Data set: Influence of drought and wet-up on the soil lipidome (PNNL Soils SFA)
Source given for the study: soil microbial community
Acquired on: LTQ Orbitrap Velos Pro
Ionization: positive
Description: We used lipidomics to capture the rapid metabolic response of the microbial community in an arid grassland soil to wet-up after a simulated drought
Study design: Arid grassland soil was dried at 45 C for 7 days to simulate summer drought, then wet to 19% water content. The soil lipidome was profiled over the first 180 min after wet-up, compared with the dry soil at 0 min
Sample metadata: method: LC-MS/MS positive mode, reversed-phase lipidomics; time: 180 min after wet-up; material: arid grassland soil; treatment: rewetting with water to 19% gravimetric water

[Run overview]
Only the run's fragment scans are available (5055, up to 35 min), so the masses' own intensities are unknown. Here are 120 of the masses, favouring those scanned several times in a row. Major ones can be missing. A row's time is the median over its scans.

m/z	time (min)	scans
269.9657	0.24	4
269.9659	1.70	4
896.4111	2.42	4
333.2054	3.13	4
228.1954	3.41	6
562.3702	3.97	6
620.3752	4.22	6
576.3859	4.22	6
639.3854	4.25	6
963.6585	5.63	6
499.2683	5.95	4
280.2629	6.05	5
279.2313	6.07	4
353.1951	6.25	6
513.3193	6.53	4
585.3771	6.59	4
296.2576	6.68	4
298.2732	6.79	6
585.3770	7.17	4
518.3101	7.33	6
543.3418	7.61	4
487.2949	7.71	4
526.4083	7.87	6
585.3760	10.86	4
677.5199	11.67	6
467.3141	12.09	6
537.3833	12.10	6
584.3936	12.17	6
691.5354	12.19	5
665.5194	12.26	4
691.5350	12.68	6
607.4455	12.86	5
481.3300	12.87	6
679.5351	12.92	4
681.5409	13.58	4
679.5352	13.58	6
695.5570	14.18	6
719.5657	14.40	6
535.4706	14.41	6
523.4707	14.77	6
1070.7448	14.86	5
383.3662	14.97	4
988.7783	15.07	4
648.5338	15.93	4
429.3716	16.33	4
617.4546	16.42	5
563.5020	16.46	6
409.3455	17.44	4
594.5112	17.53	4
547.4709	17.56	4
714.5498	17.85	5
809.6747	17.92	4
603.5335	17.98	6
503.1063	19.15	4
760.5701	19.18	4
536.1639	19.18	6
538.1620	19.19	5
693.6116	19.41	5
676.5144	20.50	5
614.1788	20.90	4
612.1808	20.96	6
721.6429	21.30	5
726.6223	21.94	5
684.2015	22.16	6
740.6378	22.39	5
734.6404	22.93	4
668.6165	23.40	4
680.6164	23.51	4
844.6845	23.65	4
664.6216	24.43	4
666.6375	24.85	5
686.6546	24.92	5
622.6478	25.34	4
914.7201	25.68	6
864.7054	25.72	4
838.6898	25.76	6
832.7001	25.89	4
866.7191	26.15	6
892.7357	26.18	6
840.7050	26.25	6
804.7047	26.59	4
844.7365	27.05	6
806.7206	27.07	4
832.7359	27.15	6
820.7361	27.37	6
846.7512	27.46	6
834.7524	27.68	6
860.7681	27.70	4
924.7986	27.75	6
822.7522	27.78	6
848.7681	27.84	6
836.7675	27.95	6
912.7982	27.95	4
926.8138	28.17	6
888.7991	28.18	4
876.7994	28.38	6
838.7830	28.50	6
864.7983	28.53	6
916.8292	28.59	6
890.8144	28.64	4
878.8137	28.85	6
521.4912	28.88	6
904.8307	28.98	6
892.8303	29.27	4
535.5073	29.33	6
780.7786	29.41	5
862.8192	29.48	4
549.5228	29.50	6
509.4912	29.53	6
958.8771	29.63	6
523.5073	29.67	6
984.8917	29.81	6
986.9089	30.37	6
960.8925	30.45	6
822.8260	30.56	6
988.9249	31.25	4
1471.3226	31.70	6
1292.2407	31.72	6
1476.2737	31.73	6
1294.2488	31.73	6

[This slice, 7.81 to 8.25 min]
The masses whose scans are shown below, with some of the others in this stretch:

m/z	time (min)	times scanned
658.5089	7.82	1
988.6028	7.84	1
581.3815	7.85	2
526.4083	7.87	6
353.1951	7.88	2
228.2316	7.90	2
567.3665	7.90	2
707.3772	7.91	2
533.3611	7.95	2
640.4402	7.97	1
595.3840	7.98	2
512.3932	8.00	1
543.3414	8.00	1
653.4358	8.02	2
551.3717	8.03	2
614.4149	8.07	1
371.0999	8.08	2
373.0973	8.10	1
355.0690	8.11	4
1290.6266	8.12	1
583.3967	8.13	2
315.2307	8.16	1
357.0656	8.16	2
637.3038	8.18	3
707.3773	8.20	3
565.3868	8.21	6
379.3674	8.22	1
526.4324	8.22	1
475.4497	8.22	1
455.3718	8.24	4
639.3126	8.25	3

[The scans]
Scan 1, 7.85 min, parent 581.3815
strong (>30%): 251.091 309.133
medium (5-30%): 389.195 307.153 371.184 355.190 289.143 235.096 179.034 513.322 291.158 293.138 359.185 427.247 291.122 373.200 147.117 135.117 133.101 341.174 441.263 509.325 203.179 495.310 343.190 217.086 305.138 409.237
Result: Tentative composition C36H53O6+.
Peaks:
  513.322 = C31H45O6+ loss of C5H8
  509.325 = C32H45O5+ loss of C4H8O
  495.310 = C31H43O5+ loss of C5H10O
  441.263 = C27H37O5+ loss of C9H16O
  427.247 = C26H35O5+ loss of C10H18O
  409.237 = C26H33O4+ loss of C10H20O2
  389.195 = C22H29O6+ loss of C14H24
  373.200 = C22H29O5+
  371.184 = C22H27O5+
  359.185 = C21H27O5+
  355.190 = C22H27O4+
  343.190 = C21H27O4+
  341.174 = C21H25O4+
  309.133 = C16H21O6+
  307.153 = C17H23O5+
  305.138 = C17H21O5+
  293.138 = C16H21O5+
  291.158 = C17H23O4+
  291.122 = C16H19O5+
  289.143 = C17H21O4+
  251.091 = C13H15O5+
  235.096 = C13H15O4+
  217.086 = C13H13O3+
  203.179 = C15H23+
  179.034 = C9H7O4+
  147.117 = C11H15+
  135.117 = C10H15+
  133.101 = C10H13+

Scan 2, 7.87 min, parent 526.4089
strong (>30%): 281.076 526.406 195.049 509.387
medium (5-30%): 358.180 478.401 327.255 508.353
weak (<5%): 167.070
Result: The ion is C30H56NO6+. This scan alone may not settle the call. Much of the strong signal is not assigned to this ion.

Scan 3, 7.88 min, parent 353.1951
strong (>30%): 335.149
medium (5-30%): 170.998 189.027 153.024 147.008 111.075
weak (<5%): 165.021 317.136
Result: The ion is C19H29O6+. This scan alone may not settle the call. Much of the strong signal is not assigned to this ion.

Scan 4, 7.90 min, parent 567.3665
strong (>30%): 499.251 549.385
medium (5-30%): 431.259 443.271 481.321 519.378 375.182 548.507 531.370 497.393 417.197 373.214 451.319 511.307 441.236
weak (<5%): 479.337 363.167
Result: The ion is C35H51O6+. This scan alone may not settle the call. Much of the strong signal is not assigned to this ion.

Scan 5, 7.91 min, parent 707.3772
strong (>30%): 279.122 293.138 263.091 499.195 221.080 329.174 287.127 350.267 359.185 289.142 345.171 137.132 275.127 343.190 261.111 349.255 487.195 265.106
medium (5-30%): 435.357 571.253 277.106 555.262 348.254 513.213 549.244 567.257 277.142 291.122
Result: Low-mass fragments fit 137.132 C10H17+.

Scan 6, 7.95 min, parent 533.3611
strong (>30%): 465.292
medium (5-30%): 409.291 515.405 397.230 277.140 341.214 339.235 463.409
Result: Tentative composition C35H49O4+. Another ion of the same compound would help confirm this. Much of the strong signal is not assigned to this ion.

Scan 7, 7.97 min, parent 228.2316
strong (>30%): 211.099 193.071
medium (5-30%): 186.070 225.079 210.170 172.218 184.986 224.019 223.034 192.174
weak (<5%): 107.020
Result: Tentative composition C14H30NO+. This scan alone may not settle the call. Much of the strong signal is not assigned to this ion.

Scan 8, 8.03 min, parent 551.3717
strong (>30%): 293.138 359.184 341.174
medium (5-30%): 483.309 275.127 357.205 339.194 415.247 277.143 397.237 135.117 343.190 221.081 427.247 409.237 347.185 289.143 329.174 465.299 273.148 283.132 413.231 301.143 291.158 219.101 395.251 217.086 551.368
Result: Tentative composition C35H51O5+. Likely class: Prenol lipids.
Peaks:
  551.368 = C35H51O5+ (precursor)
  483.309 = C30H43O5+ loss of C5H8
  465.299 = C30H41O4+ loss of C5H10O
  427.247 = C26H35O5+ loss of C9H16
  415.247 = C25H35O5+ loss of C10H16
  413.231 = C25H33O5+ loss of C10H18
  409.237 = C26H33O4+ loss of C9H18O
  397.237 = C25H33O4+ loss of C10H18O
  359.184 = C21H27O5+ loss of C14H24
  357.205 = C22H29O4+ loss of C13H22O
  347.185 = C20H27O5+
  343.190 = C21H27O4+
  341.174 = C21H25O4+
  339.194 = C22H27O3+
  329.174 = C20H25O4+
  301.143 = C18H21O4+
  293.138 = C16H21O5+
  291.158 = C17H23O4+
  289.143 = C17H21O4+
  283.132 = C18H19O3+
  277.143 = C16H21O4+
  275.127 = C16H19O4+
  273.148 = C17H21O3+
  221.081 = C12H13O4+
  219.101 = C13H15O3+
  217.086 = C13H13O3+
  135.117 = C10H15+

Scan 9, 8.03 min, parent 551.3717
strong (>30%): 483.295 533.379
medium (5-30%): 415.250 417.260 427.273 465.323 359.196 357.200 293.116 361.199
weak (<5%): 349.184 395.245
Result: Tentative composition C35H51O5+. This scan alone may not settle the call. Much of the strong signal is not assigned to this ion.

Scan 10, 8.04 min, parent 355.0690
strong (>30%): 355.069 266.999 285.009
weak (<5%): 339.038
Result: Likely siloxane background ion.

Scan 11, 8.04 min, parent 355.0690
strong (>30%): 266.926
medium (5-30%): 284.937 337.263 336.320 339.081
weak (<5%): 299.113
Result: Likely siloxane background ion. This scan alone may not settle the call.

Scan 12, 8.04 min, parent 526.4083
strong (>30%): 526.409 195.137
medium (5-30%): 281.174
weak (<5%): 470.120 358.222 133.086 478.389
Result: Tentative composition C30H56NO6+.
Peaks:
  526.409 = C30H56NO6+ (precursor)
  478.389 = C29H52NO4+ loss of CH4O2
  358.222 = C18H32NO6+ loss of C12H24
  281.174 = C16H25O4+
  195.137 = C12H19O2+

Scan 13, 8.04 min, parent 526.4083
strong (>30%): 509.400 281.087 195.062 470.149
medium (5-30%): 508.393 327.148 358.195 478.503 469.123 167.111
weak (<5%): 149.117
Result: The ion is C30H56NO6+. This scan alone may not settle the call. Much of the strong signal is not assigned to this ion.

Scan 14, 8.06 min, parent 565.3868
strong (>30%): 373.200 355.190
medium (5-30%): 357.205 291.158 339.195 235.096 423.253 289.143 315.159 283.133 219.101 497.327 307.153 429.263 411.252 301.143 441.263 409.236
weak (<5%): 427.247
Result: Tentative composition C36H53O5+. Likely class: Prenol lipids.
Peaks:
  441.263 = C27H37O5+ loss of C9H16
  429.263 = C26H37O5+ loss of C10H16
  427.247 = C26H35O5+ loss of C10H18
  423.253 = C27H35O4+ loss of C9H18O
  411.252 = C26H35O4+ loss of C10H18O
  409.236 = C26H33O4+ loss of C10H20O
  373.200 = C22H29O5+ loss of C14H24
  357.205 = C22H29O4+
  355.190 = C22H27O4+
  339.195 = C22H27O3+
  315.159 = C19H23O4+
  307.153 = C17H23O5+
  301.143 = C18H21O4+
  291.158 = C17H23O4+
  289.143 = C17H21O4+
  283.133 = C18H19O3+
  235.096 = C13H15O4+
  219.101 = C13H15O3+

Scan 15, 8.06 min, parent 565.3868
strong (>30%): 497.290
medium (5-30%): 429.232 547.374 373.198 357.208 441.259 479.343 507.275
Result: Tentative composition C36H53O5+. This scan alone may not settle the call. Much of the strong signal is not assigned to this ion.

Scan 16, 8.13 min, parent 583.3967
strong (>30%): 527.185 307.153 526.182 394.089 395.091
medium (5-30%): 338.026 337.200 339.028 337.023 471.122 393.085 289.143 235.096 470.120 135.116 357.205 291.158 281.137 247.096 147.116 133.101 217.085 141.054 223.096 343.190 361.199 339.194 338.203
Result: Ion C36H55O6+, likely [M+H]+ of C36H54O6; structure open.

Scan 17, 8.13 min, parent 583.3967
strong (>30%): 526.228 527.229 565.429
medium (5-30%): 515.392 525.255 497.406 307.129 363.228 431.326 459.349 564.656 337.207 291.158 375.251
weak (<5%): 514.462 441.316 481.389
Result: Tentative composition C36H55O6+. This scan alone may not settle the call. Much of the strong signal is not assigned to this ion.

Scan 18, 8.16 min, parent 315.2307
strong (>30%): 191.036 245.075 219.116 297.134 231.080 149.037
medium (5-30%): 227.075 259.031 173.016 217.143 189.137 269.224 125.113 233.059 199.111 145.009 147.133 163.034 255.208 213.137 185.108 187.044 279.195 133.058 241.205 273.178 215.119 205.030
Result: Tentative composition C21H31O2+. This scan alone may not settle the call. Much of the strong signal is not assigned to this ion.

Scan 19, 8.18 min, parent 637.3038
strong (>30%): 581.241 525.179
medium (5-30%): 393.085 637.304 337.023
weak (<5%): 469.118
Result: Candidate ion formulas, none certain: C29H49O15+, score 0.88. The first would be C29H48O15 as [M+H]+. If C29H49O15+: fragment formulas: 581.241 C25H41O15+, 525.179 C21H33O15+, 469.118 C17H25O15+, 393.085 C11H21O15+. Neutral losses: C4H8 to 581.241.

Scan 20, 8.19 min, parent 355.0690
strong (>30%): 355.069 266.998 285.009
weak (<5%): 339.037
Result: Likely siloxane background ion.

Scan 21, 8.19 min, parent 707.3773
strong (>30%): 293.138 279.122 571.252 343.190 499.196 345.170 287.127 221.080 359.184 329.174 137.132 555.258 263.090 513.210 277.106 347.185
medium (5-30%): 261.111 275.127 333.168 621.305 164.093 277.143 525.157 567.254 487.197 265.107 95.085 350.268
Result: Candidate ion formulas, none certain: C41H55O10+, score 0.84. The first would be C41H54O10 as [M+H]+. If C41H55O10+: fragments: 621.305 C36H45O9+, 571.252 C31H39O10+, 555.258 C31H39O9+, 513.210 C28H33O9+, 499.196 C27H31O9+, 359.184 C21H27O5+, 347.185 C20H27O5+, 345.170 C20H25O5+, 343.190 C21H27O4+, 333.168 C19H25O5+, 329.174 C20H25O4+, 293.138 C16H21O5+, 287.127 C17H19O4+, 279.122 C15H19O5+, 277.143 C16H21O4+, 277.106 C15H17O5+, 275.127 C16H19O4+, 265.107 C14H17O5+, 263.090 C14H15O5+, 261.111 C15H17O4+, 221.080 C12H13O4+, 137.132 C10H17+, 95.085 C7H11+.

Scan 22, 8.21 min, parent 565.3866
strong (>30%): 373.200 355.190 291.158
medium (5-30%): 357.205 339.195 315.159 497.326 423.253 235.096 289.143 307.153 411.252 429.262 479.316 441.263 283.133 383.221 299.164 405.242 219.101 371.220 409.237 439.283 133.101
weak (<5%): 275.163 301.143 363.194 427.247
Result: Tentative composition C36H53O5+.
Peaks:
  497.326 = C31H45O5+ loss of C5H8
  441.263 = C27H37O5+ loss of C9H16
  439.283 = C28H39O4+ loss of C8H14O
  429.262 = C26H37O5+ loss of C10H16
  427.247 = C26H35O5+ loss of C10H18
  423.253 = C27H35O4+ loss of C9H18O
  411.252 = C26H35O4+ loss of C10H18O
  409.237 = C26H33O4+ loss of C10H20O
  405.242 = C27H33O3+ loss of C9H20O2
  383.221 = C24H31O4+ loss of C12H22O
  373.200 = C22H29O5+ loss of C14H24
  371.220 = C23H31O4+ loss of C13H22O
  363.194 = C24H27O3+
  357.205 = C22H29O4+
  355.190 = C22H27O4+
  339.195 = C22H27O3+
  315.159 = C19H23O4+
  307.153 = C17H23O5+
  301.143 = C18H21O4+
  299.164 = C19H23O3+
  291.158 = C17H23O4+
  289.143 = C17H21O4+
  283.133 = C18H19O3+
  275.163 = C17H23O3+
  235.096 = C13H15O4+
  219.101 = C13H15O3+
  133.101 = C10H13+

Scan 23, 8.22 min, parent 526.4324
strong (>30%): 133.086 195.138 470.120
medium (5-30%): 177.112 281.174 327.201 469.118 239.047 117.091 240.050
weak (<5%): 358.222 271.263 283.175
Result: Low-mass fragments fit 133.086 C6H13O3+, 117.091 C6H13O2+.

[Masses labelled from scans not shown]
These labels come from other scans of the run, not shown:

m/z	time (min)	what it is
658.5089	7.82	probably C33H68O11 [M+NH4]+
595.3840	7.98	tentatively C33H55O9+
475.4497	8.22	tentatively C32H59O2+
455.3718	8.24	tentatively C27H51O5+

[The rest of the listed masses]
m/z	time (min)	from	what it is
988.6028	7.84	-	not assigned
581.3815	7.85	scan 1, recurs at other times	tentatively C36H53O6+ (perhaps background, or a peak's tail)
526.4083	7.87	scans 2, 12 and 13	probably C30H56NO6+ (the spectrum may be mixed)
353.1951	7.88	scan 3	probably C19H29O6+ (the spectrum may be mixed)
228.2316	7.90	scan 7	tentatively C14H30NO+ (the spectrum may be mixed)
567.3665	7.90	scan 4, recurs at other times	probably C35H51O6+ (the spectrum may be mixed) (perhaps background, or a peak's tail)
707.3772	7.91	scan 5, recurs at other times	not assigned (perhaps background, or a peak's tail)
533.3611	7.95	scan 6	tentatively C35H49O4+ (the spectrum may be mixed)
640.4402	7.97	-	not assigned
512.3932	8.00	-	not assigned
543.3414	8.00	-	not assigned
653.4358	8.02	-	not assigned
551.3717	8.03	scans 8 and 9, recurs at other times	tentatively C35H51O5+ (perhaps background, or a peak's tail)
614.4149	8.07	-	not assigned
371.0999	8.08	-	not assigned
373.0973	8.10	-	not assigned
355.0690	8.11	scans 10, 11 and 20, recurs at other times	probably a siloxane background ion (perhaps background, or a peak's tail)
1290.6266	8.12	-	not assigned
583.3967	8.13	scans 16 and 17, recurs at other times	probably C36H54O6 [M+H]+ (perhaps background, or a peak's tail)
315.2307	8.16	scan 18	tentatively C21H31O2+ (the spectrum may be mixed)
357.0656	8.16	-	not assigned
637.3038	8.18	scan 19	not assigned
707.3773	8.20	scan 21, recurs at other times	not assigned (perhaps background, or a peak's tail)
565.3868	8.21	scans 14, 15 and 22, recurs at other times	tentatively C36H53O5+ (perhaps background, or a peak's tail)
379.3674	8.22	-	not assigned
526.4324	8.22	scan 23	not assigned
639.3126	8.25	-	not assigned